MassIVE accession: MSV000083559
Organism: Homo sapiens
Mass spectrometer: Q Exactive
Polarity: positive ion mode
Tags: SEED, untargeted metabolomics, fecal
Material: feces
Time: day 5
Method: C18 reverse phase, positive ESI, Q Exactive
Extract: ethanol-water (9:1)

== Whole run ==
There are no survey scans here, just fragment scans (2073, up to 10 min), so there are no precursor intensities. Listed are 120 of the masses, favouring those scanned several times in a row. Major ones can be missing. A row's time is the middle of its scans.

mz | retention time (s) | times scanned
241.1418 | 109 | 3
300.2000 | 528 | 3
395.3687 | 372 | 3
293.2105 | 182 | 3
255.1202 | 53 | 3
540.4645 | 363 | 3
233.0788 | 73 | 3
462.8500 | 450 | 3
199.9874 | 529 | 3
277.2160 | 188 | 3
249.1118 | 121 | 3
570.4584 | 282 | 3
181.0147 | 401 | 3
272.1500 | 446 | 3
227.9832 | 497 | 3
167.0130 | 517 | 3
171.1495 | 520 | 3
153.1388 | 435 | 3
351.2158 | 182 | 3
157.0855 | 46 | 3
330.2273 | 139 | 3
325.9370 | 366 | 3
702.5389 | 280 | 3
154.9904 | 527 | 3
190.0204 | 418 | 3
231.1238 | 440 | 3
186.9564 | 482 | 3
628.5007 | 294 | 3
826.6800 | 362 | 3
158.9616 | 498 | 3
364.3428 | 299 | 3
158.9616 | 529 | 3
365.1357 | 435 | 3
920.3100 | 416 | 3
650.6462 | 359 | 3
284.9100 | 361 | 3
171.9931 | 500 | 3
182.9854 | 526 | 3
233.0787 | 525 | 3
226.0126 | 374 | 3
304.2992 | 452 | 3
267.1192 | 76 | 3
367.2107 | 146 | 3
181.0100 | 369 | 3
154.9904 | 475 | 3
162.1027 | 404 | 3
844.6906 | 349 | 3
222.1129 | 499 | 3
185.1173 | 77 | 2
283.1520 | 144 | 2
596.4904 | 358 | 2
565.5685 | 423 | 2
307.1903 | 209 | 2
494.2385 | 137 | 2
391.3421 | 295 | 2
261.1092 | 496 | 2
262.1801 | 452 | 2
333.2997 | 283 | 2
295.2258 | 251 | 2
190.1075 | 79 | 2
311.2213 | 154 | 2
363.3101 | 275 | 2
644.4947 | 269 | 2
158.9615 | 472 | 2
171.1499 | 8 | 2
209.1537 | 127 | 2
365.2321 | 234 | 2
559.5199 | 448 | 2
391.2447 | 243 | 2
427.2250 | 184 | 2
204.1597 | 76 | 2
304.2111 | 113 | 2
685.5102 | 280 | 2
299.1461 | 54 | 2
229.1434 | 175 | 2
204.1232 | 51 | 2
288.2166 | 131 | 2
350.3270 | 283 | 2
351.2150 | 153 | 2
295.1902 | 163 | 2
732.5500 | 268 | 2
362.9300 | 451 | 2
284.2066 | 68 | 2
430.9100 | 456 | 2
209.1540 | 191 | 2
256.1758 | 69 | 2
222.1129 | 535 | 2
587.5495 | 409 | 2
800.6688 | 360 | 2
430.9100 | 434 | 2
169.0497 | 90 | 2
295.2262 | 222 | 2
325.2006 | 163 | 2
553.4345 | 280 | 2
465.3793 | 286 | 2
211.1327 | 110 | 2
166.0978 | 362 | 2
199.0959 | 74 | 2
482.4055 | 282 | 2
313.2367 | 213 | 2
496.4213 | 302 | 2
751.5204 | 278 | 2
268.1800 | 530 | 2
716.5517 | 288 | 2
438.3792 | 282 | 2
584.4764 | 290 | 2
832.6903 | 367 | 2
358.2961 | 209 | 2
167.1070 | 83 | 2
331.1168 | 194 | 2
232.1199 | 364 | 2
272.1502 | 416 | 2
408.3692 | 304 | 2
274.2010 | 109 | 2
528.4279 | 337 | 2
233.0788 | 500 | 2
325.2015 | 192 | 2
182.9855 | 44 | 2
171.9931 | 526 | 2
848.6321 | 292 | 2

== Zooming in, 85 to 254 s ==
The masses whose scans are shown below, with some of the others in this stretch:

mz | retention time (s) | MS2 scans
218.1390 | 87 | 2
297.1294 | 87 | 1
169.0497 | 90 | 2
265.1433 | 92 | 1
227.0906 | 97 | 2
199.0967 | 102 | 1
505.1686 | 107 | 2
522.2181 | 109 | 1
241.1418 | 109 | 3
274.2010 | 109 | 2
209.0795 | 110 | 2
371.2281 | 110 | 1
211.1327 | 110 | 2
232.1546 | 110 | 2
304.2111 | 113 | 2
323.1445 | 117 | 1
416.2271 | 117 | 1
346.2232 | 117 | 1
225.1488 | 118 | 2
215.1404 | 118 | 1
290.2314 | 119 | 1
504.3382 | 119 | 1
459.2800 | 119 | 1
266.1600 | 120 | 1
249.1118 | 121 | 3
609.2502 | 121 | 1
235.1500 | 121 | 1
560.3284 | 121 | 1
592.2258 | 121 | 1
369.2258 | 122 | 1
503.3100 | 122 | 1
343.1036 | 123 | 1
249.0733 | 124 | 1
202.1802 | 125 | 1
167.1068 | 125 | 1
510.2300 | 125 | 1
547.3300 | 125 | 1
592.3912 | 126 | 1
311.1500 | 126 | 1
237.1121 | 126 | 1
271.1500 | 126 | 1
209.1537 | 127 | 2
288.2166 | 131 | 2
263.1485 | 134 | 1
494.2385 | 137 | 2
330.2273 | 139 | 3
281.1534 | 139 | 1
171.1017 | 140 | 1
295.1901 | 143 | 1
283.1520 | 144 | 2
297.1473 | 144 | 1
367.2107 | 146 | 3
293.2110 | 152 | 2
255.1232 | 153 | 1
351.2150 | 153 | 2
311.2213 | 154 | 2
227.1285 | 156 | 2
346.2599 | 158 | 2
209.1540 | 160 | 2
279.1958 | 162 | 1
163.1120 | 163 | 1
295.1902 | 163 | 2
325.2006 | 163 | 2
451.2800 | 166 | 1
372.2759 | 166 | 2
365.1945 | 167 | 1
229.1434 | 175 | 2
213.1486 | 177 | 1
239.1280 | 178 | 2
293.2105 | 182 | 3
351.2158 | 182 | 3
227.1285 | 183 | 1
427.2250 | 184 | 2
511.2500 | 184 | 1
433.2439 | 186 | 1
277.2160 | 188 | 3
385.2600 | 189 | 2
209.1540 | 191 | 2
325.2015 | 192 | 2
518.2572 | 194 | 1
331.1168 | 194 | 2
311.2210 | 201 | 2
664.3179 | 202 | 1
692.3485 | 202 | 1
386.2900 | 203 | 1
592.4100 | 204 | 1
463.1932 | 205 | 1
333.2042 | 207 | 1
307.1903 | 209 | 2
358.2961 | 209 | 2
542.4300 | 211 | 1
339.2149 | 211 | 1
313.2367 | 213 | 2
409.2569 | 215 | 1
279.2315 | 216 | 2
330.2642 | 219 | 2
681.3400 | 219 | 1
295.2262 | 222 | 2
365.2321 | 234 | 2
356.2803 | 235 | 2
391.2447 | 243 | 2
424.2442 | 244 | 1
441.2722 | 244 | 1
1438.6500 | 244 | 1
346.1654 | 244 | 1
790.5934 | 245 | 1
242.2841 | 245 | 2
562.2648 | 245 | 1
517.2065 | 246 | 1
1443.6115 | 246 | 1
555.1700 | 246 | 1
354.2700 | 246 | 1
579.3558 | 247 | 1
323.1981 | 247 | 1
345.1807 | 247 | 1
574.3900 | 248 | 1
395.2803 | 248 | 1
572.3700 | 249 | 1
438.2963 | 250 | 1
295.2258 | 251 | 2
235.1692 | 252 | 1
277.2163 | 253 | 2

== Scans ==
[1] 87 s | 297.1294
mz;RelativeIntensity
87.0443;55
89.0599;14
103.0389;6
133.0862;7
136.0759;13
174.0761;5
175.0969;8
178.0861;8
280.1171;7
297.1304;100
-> C10H21N2O8+ fits the precursor's mass; [M+H]+ of C10H20N2O8. Structure not assigned.
Fragment ions:
  87.0443: C4H7O2+
  89.0599: C4H9O2+
  103.0389: C4H7O3+ (C6H14N2O5 lost)
  133.0862: C6H13O3+ (C4H8N2O5 lost)
  136.0759: C8H10NO+
  174.0761: C7H12NO4+ (C3H9NO4 lost)
  175.0969: C8H15O4+ (C2H6N2O4 lost)
  297.1304: C10H21N2O8+ precursor

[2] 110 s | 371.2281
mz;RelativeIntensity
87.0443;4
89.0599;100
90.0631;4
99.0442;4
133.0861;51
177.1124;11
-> Composition C16H35O9+; not identified further. (p = 0.99). Likely class: Organooxygen compounds.
Fragment ions:
  87.0443: C4H7O2+
  89.0599: C4H9O2+
  99.0442: C5H7O2+
  133.0861: C6H13O3+
  177.1124: C8H17O4+ (C8H18O5 lost)

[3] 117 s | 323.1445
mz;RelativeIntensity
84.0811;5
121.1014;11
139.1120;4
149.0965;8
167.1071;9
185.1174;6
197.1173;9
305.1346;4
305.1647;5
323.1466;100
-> Formula C12H22N2O8 ([M+H]+), rings plus double bonds: 3. No structure assigned.
Fragment ions:
  84.0811: C5H10N+
  121.1014: C9H13+
  139.1120: C9H15O+ (C3H8N2O7 lost)
  149.0965: C10H13O+
  167.1071: C10H15O2+ (C2H8N2O6 lost)
  185.1174: C10H17O3+ (C2H6N2O5 lost)
  197.1173: C11H17O3+ (CH6N2O5 lost)
  305.1346: C12H21N2O7+ (H2O lost)
  323.1466: C12H23N2O8+ precursor

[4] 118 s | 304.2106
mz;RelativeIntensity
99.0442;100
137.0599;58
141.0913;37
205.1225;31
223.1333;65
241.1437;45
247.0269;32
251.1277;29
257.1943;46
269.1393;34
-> Formula candidates: C15H30NO5+ 0.14. Small ions: 141.0913 C8H13O2+, 99.0442 C5H7O2+.

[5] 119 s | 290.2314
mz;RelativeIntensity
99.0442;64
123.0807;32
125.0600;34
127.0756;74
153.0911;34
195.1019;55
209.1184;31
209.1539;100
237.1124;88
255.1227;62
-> Best ion formula, uncertain: C15H32NO4+. (p = 0.61).
Fragment ions:
  99.0442: C5H7O2+
  123.0807: C8H11O+
  125.0600: C7H9O2+
  127.0756: C7H11O2+
  153.0911: C9H13O2+
  209.1539: C13H21O2+

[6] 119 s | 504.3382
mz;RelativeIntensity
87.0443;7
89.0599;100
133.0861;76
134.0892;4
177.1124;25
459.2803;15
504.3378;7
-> Tentatively CCOCCOCCOCCOCCOCCOCCOCCOCCOCCOCCO (C22H46O11, [M+NH4]+). (p = 0.64).
Fragment ions:
  87.0443: C4H7O2+
  89.0599: C4H9O2+
  133.0861: C6H13O3+
  177.1124: C8H17O4+
  459.2803: C20H43O11+ (C2H7N lost)
  504.3378: C22H50NO11+ precursor
Candidates for C22H46O11 [M+NH4]+, with the chance of each:
  CCOCCOCCOCCOCCOCCOCCOCCOCCOCCOCCO, p=0.64
  OCCOCCOCCOCCOCCCCOCCOCCOCCOCCOCCO, p=0.03
  none of these, p=0.33

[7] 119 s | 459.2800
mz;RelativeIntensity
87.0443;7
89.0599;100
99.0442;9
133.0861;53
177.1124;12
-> Likely decaethylene glycol, OCCOCCOCCOCCOCCOCCOCCOCCOCCOCCO (C20H42O11, [M+H]+). (p = 0.77). Likely class: Organooxygen compounds.
Fragment ions:
  87.0443: C4H7O2+
  89.0599: C4H9O2+
  99.0442: C5H7O2+
  133.0861: C6H13O3+
  177.1124: C8H17O4+
Candidates for C20H42O11 [M+H]+, with the chance of each:
  decaethylene glycol, OCCOCCOCCOCCOCCOCCOCCOCCOCCOCCO, p=0.77
  none of these, p=0.23

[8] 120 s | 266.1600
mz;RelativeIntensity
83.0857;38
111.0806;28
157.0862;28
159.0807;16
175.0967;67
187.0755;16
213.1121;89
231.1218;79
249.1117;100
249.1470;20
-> Composition C11H24NO6+; not identified further. (p = 0.99). Likely class: Hydroxy acids and derivatives.
Fragment ions:
  83.0857: C6H11+ (C5H13NO6 lost)
  111.0806: C7H11O+
  157.0862: C8H13O3+
  175.0967: C8H15O4+ (C3H9NO2 lost)
  213.1121: C11H17O4+ (2 H2O + NH3 lost)
  231.1218: C11H19O5+ (H2O + NH3 lost)

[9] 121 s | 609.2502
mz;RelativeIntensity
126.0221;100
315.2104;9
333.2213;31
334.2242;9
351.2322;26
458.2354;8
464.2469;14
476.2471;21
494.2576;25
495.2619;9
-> C26H45N2O10S2+; most likely C26H41NO10S2 as [M+NH4]+. No structure assigned. (p = 0.93).
Fragment ions:
  126.0221: C2H8NO3S+
  464.2469: C25H38NO5S+
  476.2471: C22H38NO10+ (C4H7NS2 lost)

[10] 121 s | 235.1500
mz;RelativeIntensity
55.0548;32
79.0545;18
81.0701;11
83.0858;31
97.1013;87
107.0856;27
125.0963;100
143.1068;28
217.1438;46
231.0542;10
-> Small ions: 107.0856 C8H11+, 97.1013 C7H13+, 83.0858 C6H11+, 81.0701 C6H9+, 79.0545 C6H7+, 55.0548 C4H7+.

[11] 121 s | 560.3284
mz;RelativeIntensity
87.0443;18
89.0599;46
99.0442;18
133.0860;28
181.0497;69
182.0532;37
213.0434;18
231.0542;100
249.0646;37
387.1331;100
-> Composition C24H50NO13+; not identified further. (p = 0.95).
Fragment ions:
  87.0443: C4H7O2+
  89.0599: C4H9O2+
  99.0442: C5H7O2+
  133.0860: C6H13O3+
  181.0497: C9H9O4+
  213.0434: C12H7NO3+•
  249.0646: C12H11NO5+•

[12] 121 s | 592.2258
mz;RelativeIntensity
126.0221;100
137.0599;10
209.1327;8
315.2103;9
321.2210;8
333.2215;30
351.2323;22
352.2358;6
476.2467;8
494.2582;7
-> Appears at about the same time as scan 9, and together they fit one molecule, C26H41NO10S2, as [M+NH4]+ there and [M+H]+ here. So this ion is probably C26H42NO10S2+.
Fragment ions:
  126.0221: C2H8NO3S+
  137.0599: C8H9O2+
  209.1327: C16H17+
  315.2103: C24H27+
  321.2210: C23H29O+
  333.2215: C24H29O+
  351.2323: C24H31O2+
  494.2582: C26H40NO6S+ (H2O4S lost)

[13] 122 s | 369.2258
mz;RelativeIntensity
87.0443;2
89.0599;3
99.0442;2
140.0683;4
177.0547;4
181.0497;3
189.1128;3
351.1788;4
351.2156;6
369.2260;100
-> C20H33O6+; most likely C20H32O6 as [M+H]+. No structure assigned. A better scan would help confirm this. (p = 0.75).
Fragment ions:
  87.0443: C4H7O2+
  89.0599: C4H9O2+
  99.0442: C5H7O2+
  177.0547: C10H9O3+
  181.0497: C9H9O4+ (C11H24O2 lost)
  189.1128: C9H17O4+ (C11H16O2 lost)
  351.2156: C20H31O5+ (H2O lost)
  369.2260: C20H33O6+ precursor

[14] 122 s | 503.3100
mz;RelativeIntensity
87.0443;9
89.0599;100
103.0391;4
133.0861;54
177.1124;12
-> Formula candidates: C28H43N2O6+ 0.10; C21H48N2O9P+ 0.09. Small ions: 89.0599 C4H9O2+, 87.0443 C4H7O2+. Often a marker: 89.0599 (polyethylene glycol unit); isomers are possible.

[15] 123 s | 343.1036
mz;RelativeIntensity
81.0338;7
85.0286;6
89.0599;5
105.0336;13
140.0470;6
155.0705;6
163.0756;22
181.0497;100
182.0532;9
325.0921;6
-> [M+H-H2O]+ of C15H20O10; a weak lead is COc1cc(C(=O)OCC2OC(O)C(O)C(O)C2O)cc(OC)c1O or something close to it. (p = 0.55).
Fragment ions:
  81.0338: C5H5O+
  85.0286: C4H5O2+
  89.0599: C4H9O2+
  105.0336: C7H5O+
  155.0705: C8H11O3+ (C7H8O6 lost)
  163.0756: C10H11O2+ (C5H8O7 lost)
  181.0497: C9H9O4+ (C6H10O5 lost)
  325.0921: C15H17O8+ (H2O lost)

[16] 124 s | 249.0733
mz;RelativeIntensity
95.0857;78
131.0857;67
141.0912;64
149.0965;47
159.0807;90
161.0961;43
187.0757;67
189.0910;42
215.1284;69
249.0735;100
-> C11H14NaO5+; most likely C11H14O5 as [M+Na]+. No structure assigned. (p = 0.75).
Fragment ions:
  95.0857: C7H11+ (C4H3NaO5 lost)
  131.0857: C10H11+ (CH3NaO5 lost)
  141.0912: C8H13O2+ (C3HNaO3 lost)
  249.0735: C11H14NaO5+ precursor

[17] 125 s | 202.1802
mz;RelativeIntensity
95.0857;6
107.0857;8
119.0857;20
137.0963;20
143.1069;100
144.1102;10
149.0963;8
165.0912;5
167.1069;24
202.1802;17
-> Tentatively Hexanoylcholine, CCCCCC(=O)OCC[N+](C)(C)C (C11H24NO2, [M]+). (p = 0.60).
Fragment ions:
  95.0857: C7H11+
  107.0857: C8H11+
  143.1069: C8H15O2+ (C3H9N lost)
  202.1802: C11H24NO2+ precursor
Candidates for C11H24NO2 [M]+, with the chance of each:
  Hexanoylcholine, CCCCCC(=O)OCC[N+](C)(C)C, p=0.60
  none of these, p=0.40

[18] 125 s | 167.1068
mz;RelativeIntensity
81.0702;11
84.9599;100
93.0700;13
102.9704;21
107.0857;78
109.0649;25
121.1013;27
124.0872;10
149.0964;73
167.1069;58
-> Composition C10H15O2+; not identified further. May be an in-source fragment. (p = 1.00).
Fragment ions:
  81.0702: C6H9+ (C4H6O2 lost)
  93.0700: C7H9+ (C3H6O2 lost)
  107.0857: C8H11+ (C2H4O2 lost)
  109.0649: C7H9O+ (C3H6O lost)
  121.1013: C9H13+ (CH2O2 lost)
  149.0964: C10H13O+ (H2O lost)
  167.1069: C10H15O2+ precursor

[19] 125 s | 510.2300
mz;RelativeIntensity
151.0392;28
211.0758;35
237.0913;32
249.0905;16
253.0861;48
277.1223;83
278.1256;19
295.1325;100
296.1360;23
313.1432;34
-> C25H36NO10+; most likely C25H32O10 as [M+NH4]+. No structure assigned. (p = 1.00).
Fragment ions:
  151.0392: C8H7O3+
  211.0758: C14H11O2+
  237.0913: C16H13O2+
  249.0905: C17H13O2+
  253.0861: C16H13O3+
  277.1223: C19H17O2+
  313.1432: C19H21O4+ (C6H15NO6 lost)

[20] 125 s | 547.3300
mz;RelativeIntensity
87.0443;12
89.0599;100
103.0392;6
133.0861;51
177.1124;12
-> Likely dodecaethylene glycol, OCCOCCOCCOCCOCCOCCOCCOCCOCCOCCOCCOCCO (C24H50O13, [M+H]+). (p = 0.84). Likely class: Organooxygen compounds.
Fragment ions:
  87.0443: C4H7O2+
  89.0599: C4H9O2+
  103.0392: C4H7O3+
  133.0861: C6H13O3+
  177.1124: C8H17O4+
Candidates for C24H50O13 [M+H]+, with the chance of each:
  dodecaethylene glycol, OCCOCCOCCOCCOCCOCCOCCOCCOCCOCCOCCOCCO, p=0.84
  none of these, p=0.16

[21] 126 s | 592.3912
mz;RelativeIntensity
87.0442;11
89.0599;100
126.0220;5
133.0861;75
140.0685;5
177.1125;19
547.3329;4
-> C26H58NO13+; most likely C26H54O13 as [M+NH4]+. No structure assigned. (p = 0.77).
Fragment ions:
  87.0442: C4H7O2+
  89.0599: C4H9O2+
  133.0861: C6H13O3+
  177.1125: C8H17O4+
  547.3329: C24H51O13+ (C2H7N lost)
Candidates for C26H54O13 [M+NH4]+, with the chance of each:
  CCOCCOCCOCCOCCOCCOCCOCCOCCOCCOCCOCCOCCO, p=0.43
  OCCOCCOCCOCCOCCOCCCCOCCOCCOCCOCCOCCOCCO, p=0.05
  none of these, p=0.52

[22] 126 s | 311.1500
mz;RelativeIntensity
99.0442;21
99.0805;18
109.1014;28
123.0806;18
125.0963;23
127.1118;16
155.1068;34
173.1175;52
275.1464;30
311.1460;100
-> Small ions: 125.0963 C8H13O+, 109.1014 C8H13+, 99.0442 C5H7O2+.

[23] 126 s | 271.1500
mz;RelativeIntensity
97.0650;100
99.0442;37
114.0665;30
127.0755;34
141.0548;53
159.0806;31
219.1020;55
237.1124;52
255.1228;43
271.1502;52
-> Not annotated.

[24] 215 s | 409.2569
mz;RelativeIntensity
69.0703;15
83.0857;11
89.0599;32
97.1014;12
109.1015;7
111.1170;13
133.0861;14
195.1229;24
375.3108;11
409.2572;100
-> C21H38NaO6+; most likely C21H38O6 as [M+Na]+. No structure assigned. This ion alone may not settle the call. (p = 0.91).
Fragment ions:
  69.0703: C5H9+
  83.0857: C6H11+
  97.1014: C7H13+
  109.1015: C8H13+
  111.1170: C8H15+
  195.1229: C8H19O5+
  409.2572: C21H38NaO6+ precursor

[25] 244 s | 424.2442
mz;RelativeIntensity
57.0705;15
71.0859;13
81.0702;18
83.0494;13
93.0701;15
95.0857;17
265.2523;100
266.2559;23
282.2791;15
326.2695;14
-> Formula candidates: C19H39NO7P+ 0.23. Small ions: 95.0857 C7H11+, 93.0701 C7H9+, 83.0494 C5H7O+, 81.0702 C6H9+, 71.0859 C5H11+, 57.0705 C4H9+.

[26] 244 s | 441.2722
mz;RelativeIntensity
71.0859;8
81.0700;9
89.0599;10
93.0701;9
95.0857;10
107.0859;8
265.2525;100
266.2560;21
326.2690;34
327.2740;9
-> Formula candidates: C21H37N4O6+ 0.25. Small ions: 107.0859 C8H11+, 95.0857 C7H11+, 93.0701 C7H9+, 89.0599 C4H9O2+, 81.0700 C6H9+, 71.0859 C5H11+.

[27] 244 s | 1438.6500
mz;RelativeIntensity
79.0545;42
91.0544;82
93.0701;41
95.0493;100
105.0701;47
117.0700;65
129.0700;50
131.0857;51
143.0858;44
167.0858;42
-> Small ions: 143.0858 C11H11+, 131.0857 C10H11+, 129.0700 C10H9+, 117.0700 C9H9+, 105.0701 C8H9+, 95.0493 C6H7O+, 93.0701 C7H9+, 91.0544 C7H7+, 79.0545 C6H7+. Often a marker: 91.0544 (benzyl or tropylium); isomers are possible.

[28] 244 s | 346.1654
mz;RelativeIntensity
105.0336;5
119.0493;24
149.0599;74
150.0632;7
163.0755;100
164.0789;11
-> [M+NH4]+ of C19H20O5; a weak lead is 2-(2-benzoyloxyethoxy)ethyl 4-methylbenzoate, Cc1ccc(C(=O)OCCOCCOC(=O)c2ccccc2)cc1 or something close to it. (p = 0.51).
Fragment ions:
  105.0336: C7H5O+
  119.0493: C8H7O+
  149.0599: C9H9O2+ (C10H15NO3 lost)
  163.0755: C10H11O2+ (C9H13NO3 lost)
Candidates for C19H20O5 [M+NH4]+, with the chance of each:
  2-(2-benzoyloxyethoxy)ethyl 4-methylbenzoate, Cc1ccc(C(=O)OCCOCCOC(=O)c2ccccc2)cc1, p=0.39
  Cc1cccc(C(=O)OCCOCCOC(=O)c2ccccc2)c1 (in silico), p=0.04
  none of these, p=0.57

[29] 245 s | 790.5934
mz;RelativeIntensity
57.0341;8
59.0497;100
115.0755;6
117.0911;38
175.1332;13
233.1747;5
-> Likely CC(O)COC(C)COC(C)COC(C)COC(C)COC(C)COC(C)COC(C)COC(C)COC(C)COC(C)COC(C)COC(C)CO (C39H80O14, [M+NH4]+). (p = 0.77). Likely class: Organooxygen compounds.
Fragment ions:
  57.0341: C3H5O+
  59.0497: C3H7O+
  115.0755: C6H11O2+
  117.0911: C6H13O2+
  175.1332: C9H19O3+
  233.1747: C12H25O4+
Candidates for C39H80O14 [M+NH4]+, with the chance of each:
  CC(O)COC(C)COC(C)COC(C)COC(C)COC(C)COC(C)COC(C)COC(C)COC(C)COC(C)COC(C)COC(C)CO, p=0.77
  none of these, p=0.23

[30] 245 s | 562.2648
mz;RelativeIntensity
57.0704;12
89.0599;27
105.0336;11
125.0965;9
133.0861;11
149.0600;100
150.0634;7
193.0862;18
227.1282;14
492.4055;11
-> Best ion formula, uncertain: C29H40NO10+. (p = 0.57).
Fragment ions:
  57.0704: C4H9+
  89.0599: C4H9O2+
  105.0336: C7H5O+
  125.0965: C8H13O+
  133.0861: C6H13O3+
  149.0600: C9H9O2+
  193.0862: C11H13O3+
  227.1282: C12H19O4+

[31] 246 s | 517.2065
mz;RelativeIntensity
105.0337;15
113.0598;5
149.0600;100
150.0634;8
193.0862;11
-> Best ion formula, uncertain: C27H33O10+. (p = 0.90). Likely class: Benzene and substituted derivatives.
Fragment ions:
  105.0337: C7H5O+
  113.0598: C6H9O2+
  149.0600: C9H9O2+
  193.0862: C11H13O3+

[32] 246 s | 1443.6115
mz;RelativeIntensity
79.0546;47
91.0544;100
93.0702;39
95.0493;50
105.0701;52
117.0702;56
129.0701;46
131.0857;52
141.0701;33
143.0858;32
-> Small ions: 143.0858 C11H11+, 141.0701 C11H9+, 131.0857 C10H11+, 129.0701 C10H9+, 117.0702 C9H9+, 105.0701 C8H9+, 95.0493 C6H7O+, 93.0702 C7H9+, 91.0544 C7H7+, 79.0546 C6H7+. Often a marker: 91.0544 (benzyl or tropylium); isomers are possible.

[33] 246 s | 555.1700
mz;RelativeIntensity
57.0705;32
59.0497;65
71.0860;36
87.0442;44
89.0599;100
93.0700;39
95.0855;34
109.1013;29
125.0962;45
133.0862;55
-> Formula candidates: C25H31O14+ 0.85. If C25H31O14+: fragment formulas: 133.0862 C6H13O3+, 125.0962 C8H13O+, 109.1013 C8H13+, 95.0855 C7H11+, 93.0700 C7H9+, 89.0599 C4H9O2+, 87.0442 C4H7O2+, 71.0860 C5H11+, 59.0497 C3H7O+, 57.0705 C4H9+.

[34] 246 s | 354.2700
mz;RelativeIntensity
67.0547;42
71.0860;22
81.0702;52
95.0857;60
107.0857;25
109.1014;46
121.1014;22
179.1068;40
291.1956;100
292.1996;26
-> C21H37O4+; most likely C21H36O4 as [M+H]+. No structure assigned. The selected precursor is its M+1 isotope peak. (p = 0.70)

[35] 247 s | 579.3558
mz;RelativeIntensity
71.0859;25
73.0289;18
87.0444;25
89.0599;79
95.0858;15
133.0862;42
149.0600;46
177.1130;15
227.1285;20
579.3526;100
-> Formula candidates: C32H51O9+ 0.16. Small ions: 133.0862 C6H13O3+, 95.0858 C7H11+, 89.0599 C4H9O2+, 87.0444 C4H7O2+, 73.0289 C3H5O2+, 71.0859 C5H11+. Often a marker: 133.0862 (polyethylene glycol unit), 89.0599 (polyethylene glycol unit); isomers are possible.

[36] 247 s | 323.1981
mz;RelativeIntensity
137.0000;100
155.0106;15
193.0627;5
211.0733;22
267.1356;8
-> Likely butyl 3-dibutoxyphosphorylpropanoate, CCCCOC(=O)CCP(=O)(OCCCC)OCCCC (C15H31O5P, [M+H]+). (p = 0.73).
Fragment ions:
  137.0000: C3H6O4P+ (C12H26O lost)
  155.0106: C3H8O5P+ (C12H24 lost)
  193.0627: C7H14O4P+ (C8H18O lost)
  211.0733: C7H16O5P+ (C8H16 lost)
  267.1356: C11H24O5P+ (C4H8 lost)
Candidates for C15H31O5P [M+H]+, with the chance of each:
  butyl 3-dibutoxyphosphorylpropanoate, CCCCOC(=O)CCP(=O)(OCCCC)OCCCC, p=0.73
  none of these, p=0.27

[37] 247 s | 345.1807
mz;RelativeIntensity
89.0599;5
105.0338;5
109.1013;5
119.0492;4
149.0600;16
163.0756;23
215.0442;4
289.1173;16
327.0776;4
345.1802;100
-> Elutes with scan 36, and the two masses fit one molecule, C15H31O5P, as [M+H]+ there and [M+Na]+ here. From this scan alone: Best ion formula, uncertain: C19H25N2O4+. The call may need more than this one scan. (p = 0.50).
Fragment ions:
  105.0338: C7H5O+
  109.1013: C8H13+
  119.0492: C8H7O+
  149.0600: C9H9O2+ (C10H16N2O2 lost)
  163.0756: C10H11O2+ (C9H14N2O2 lost)
  289.1173: C15H17N2O4+ (C4H8 lost)
  345.1802: C19H25N2O4+ precursor

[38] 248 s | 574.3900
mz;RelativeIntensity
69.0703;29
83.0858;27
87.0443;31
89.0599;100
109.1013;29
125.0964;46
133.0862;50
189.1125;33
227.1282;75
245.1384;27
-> Formula candidates: C30H57NO7P+ 0.11. Small ions: 133.0862 C6H13O3+, 125.0964 C8H13O+, 109.1013 C8H13+, 89.0599 C4H9O2+, 87.0443 C4H7O2+, 83.0858 C6H11+, 69.0703 C5H9+. Often a marker: 133.0862 (polyethylene glycol unit), 89.0599 (polyethylene glycol unit); isomers are possible.

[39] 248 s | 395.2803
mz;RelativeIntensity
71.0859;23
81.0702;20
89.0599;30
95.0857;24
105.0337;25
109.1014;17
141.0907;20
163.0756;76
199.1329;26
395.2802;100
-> Best ion formula, uncertain: C23H39O5+. A better scan would help confirm this. (p = 0.80).
Fragment ions:
  71.0859: C5H11+
  81.0702: C6H9+
  95.0857: C7H11+
  105.0337: C7H5O+
  109.1014: C8H13+
  141.0907: C8H13O2+
  163.0756: C10H11O2+
  199.1329: C11H19O3+ (C12H20O2 lost)
  395.2802: C23H39O5+ precursor

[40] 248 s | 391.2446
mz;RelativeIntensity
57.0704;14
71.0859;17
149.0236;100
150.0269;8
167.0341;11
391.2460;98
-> C21H36NaO5+; most likely C21H36O5 as [M+Na]+. No structure assigned. A better scan would help confirm this. (p = 0.86).
Fragment ions:
  57.0704: C4H9+
  71.0859: C5H11+
  149.0236: C8H5O3+
  167.0341: C8H7O4+
  391.2460: C21H36NaO5+ precursor

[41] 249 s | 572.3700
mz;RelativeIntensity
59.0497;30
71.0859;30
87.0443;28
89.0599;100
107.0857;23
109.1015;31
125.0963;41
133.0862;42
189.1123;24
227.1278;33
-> Composition C30H55NO7P+; not identified further. A better scan would help confirm this. (p = 0.93).
Fragment ions:
  59.0497: C3H7O+
  71.0859: C5H11+
  87.0443: C4H7O2+
  107.0857: C8H11+
  109.1015: C8H13+
  125.0963: C8H13O+
  189.1123: C9H17O4+
  227.1278: C12H19O4+

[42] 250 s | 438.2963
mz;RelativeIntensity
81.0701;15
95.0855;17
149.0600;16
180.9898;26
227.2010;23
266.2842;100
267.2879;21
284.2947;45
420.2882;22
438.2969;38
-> C21H45NO6P+; most likely C21H44NO6P as [M+H]+. No structure assigned. A better scan would help confirm this. (p = 0.87).
Fragment ions:
  81.0701: C6H9+
  95.0855: C7H11+
  149.0600: C9H9O2+
  180.9898: C4H6O6P+
  227.2010: C14H27O2+
  266.2842: C18H36N+ (C3H9O6P lost)
  284.2947: C18H38NO+ (C3H7O5P lost)
  420.2882: C21H43NO5P+ (H2O lost)
  438.2969: C21H45NO6P+ precursor
Candidates for C21H44NO6P [M+H]+, with the chance of each:
  CCCCCCCCCCCCCCC=CNCCOP(=O)(O)OCC(O)CO (in silico), p=0.05
  CCCCCCCCCCCCCCC=COCC(CO)OP(=O)(O)OCCN, p=0.04
  none of these, p=0.91

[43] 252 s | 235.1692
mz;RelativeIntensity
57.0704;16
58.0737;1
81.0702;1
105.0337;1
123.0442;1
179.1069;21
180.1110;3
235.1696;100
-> Likely 3,5-Ditert-butyl-4-hydroxybenzaldehyde, CC(C)(C)c1cc(C=O)cc(C(C)(C)C)c1O (C15H22O2, [M+H]+). (p = 0.88).
Fragment ions:
  57.0704: C4H9+ (C11H14O2 lost)
  81.0702: C6H9+ (C9H14O2 lost)
  105.0337: C7H5O+ benzoyl
  123.0442: C7H7O2+ (C8H16 lost)
  179.1069: C11H15O2+ (C4H8 lost)
  235.1696: C15H23O2+ precursor
Candidates for C15H22O2 [M+H]+, with the chance of each:
  3,5-Ditert-butyl-4-hydroxybenzaldehyde, CC(C)(C)c1cc(C=O)cc(C(C)(C)C)c1O, p=0.88
  3,5-Di-tert-butylsalicylaldehyde, CC(C)(C)c1cc(C=O)c(O)c(C(C)(C)C)c1, p=0.06
  none of these, p=0.06

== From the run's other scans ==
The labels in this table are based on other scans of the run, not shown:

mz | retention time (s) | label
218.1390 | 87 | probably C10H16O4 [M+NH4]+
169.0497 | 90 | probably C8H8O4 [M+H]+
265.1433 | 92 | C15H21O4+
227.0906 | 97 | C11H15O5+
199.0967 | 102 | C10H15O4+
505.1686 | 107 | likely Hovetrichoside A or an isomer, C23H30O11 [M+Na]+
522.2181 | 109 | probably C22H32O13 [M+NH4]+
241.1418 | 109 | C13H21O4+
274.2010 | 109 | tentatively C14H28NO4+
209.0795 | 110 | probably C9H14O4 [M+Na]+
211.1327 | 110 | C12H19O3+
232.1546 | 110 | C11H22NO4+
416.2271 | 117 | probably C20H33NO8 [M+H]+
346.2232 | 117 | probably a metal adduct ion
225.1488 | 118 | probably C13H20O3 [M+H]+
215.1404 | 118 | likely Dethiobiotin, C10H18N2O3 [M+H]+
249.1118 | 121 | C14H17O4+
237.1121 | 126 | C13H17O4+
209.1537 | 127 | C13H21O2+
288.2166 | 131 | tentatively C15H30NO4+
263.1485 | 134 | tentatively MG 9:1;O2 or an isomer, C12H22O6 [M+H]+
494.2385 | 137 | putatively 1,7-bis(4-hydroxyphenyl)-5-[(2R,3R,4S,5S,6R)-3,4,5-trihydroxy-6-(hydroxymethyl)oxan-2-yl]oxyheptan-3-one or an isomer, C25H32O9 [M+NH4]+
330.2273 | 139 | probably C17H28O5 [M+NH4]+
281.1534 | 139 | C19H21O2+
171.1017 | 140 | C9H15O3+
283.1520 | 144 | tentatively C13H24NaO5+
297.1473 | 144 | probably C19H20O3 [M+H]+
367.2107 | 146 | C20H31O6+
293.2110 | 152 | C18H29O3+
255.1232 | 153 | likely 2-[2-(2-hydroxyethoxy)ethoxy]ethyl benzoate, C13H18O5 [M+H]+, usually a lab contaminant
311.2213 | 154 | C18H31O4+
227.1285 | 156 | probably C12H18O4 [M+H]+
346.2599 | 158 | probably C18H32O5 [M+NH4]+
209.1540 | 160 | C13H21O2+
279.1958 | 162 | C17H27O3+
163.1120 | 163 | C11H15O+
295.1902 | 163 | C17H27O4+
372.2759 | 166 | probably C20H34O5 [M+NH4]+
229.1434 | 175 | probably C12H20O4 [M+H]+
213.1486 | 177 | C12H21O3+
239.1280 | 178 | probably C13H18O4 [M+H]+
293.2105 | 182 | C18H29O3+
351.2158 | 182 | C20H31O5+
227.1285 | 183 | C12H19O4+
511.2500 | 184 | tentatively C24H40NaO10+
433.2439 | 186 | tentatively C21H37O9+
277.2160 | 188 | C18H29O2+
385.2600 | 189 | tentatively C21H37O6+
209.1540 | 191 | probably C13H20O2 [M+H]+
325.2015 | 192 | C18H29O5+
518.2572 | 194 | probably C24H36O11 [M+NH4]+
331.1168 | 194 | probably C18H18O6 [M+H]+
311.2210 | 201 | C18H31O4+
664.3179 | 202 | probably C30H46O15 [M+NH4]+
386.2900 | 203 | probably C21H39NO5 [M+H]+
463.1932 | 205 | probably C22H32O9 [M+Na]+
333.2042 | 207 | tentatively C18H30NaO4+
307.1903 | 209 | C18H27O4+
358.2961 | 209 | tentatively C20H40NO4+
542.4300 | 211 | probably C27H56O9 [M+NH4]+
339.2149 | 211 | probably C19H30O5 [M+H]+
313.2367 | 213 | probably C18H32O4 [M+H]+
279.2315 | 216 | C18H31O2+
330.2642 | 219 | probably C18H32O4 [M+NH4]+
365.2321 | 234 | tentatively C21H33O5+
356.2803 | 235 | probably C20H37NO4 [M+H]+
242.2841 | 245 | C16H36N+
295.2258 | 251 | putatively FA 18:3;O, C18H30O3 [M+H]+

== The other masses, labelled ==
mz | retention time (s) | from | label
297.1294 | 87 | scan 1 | probably C10H20N2O8 [M+H]+
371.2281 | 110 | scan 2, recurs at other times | C16H35O9+ (perhaps background, or a peak's tail)
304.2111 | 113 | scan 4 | unassigned
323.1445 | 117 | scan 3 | probably C12H22N2O8 [M+H]+
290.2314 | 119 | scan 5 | tentatively C15H32NO4+
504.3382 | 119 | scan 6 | tentatively CCOCCOCCOCCOCCOCCOCCOCCOCCOCCOCCO, C22H46O11 [M+NH4]+, usually a lab contaminant
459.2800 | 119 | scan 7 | likely decaethylene glycol, C20H42O11 [M+H]+, usually a lab contaminant
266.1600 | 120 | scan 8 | C11H24NO6+
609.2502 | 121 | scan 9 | probably C26H41NO10S2 [M+NH4]+
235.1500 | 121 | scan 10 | unassigned
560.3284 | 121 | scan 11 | C24H50NO13+, in a PEG-type series, so probably a contaminant
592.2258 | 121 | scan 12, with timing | probably [M+H]+ of the molecule that gives 609.2502 (C26H41NO10S2)
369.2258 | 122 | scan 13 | probably C20H32O6 [M+H]+
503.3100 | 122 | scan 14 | unassigned
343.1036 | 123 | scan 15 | tentatively COc1cc(C(=O)OCC2OC(O)C(O)C(O)C2O)cc(OC)c1O or an isomer, C15H20O10 [M+H-H2O]+
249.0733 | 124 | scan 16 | probably C11H14O5 [M+Na]+
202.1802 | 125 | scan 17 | tentatively Hexanoylcholine, C11H24NO2 [M]+
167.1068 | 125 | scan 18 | C10H15O2+
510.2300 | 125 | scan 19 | probably C25H32O10 [M+NH4]+
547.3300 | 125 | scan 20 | likely dodecaethylene glycol, C24H50O13 [M+H]+, usually a lab contaminant
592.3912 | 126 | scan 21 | probably C26H54O13 [M+NH4]+, in a PEG-type series, so probably a contaminant
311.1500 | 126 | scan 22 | unassigned
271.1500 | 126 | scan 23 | unassigned
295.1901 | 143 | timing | probably [M+H-H2O]+ of the molecule that gives 330.2273 (C17H28O5)
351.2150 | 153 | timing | probably [M+Na]+ of the molecule that gives 346.2599 (C18H32O5)
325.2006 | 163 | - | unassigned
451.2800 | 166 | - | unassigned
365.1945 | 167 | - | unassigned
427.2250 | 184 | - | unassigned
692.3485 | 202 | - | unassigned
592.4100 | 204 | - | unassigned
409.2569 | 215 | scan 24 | probably C21H38O6 [M+Na]+
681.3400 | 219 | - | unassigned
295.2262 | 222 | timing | probably [M+H-H2O]+ of the molecule that gives 330.2642 (C18H32O4)
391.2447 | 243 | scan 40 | probably C21H36O5 [M+Na]+
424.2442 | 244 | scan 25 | unassigned
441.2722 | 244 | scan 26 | unassigned
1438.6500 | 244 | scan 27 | unassigned
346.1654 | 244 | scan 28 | tentatively 2-(2-benzoyloxyethoxy)ethyl 4-methylbenzoate or an isomer, C19H20O5 [M+NH4]+, usually a lab contaminant
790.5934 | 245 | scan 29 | likely CC(O)COC(C)COC(C)COC(C)COC(C)COC(C)COC(C)COC(C)COC(C)COC(C)COC(C)COC(C)COC(C)CO, C39H80O14 [M+NH4]+, usually a lab contaminant
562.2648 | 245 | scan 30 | tentatively C29H40NO10+
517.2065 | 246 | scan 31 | tentatively C27H33O10+
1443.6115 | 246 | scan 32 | unassigned
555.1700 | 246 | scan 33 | unassigned
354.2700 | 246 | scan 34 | perhaps an isotope peak of C21H37O4+
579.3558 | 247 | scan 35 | unassigned
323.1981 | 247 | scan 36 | likely butyl 3-dibutoxyphosphorylpropanoate, C15H31O5P [M+H]+, usually a lab contaminant
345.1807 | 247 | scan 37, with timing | tentatively C19H25N2O4+, though it may just be [M+Na]+ of the molecule that gives 323.1981 (likely butyl 3-dibutoxyphosphorylpropanoate), usually a lab contaminant
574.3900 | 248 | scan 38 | unassigned
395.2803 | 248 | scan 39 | tentatively C23H39O5+
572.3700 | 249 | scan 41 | probably C30H55NO7P+
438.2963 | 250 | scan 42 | probably C21H44NO6P [M+H]+
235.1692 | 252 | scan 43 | likely 3,5-Ditert-butyl-4-hydroxybenzaldehyde, C15H22O2 [M+H]+, usually a lab contaminant
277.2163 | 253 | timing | probably [M+H-H2O]+ of the molecule that gives 295.2258 (putatively FA 18:3;O)

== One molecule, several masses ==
- At 121 s, 2 masses probably come from one molecule, C26H41NO10S2: 609.2502 [M+NH4]+ and 592.2258 [M+H]+.
- At 139 s, 2 masses probably come from one molecule, C17H28O5: 330.2273 [M+NH4]+ and 295.1901 [M+H-H2O]+.
- At 158 s, 2 masses probably come from one molecule, C18H32O5: 346.2599 [M+NH4]+ and 351.2150 [M+Na]+.
- At 219 s, 2 masses probably come from one molecule, C18H32O4: 330.2642 [M+NH4]+ and 295.2262 [M+H-H2O]+.
- At 251 s, 2 masses probably come from one molecule, putatively FA 18:3;O (C18H30O3): 295.2258 [M+H]+ and 277.2163 [M+H-H2O]+.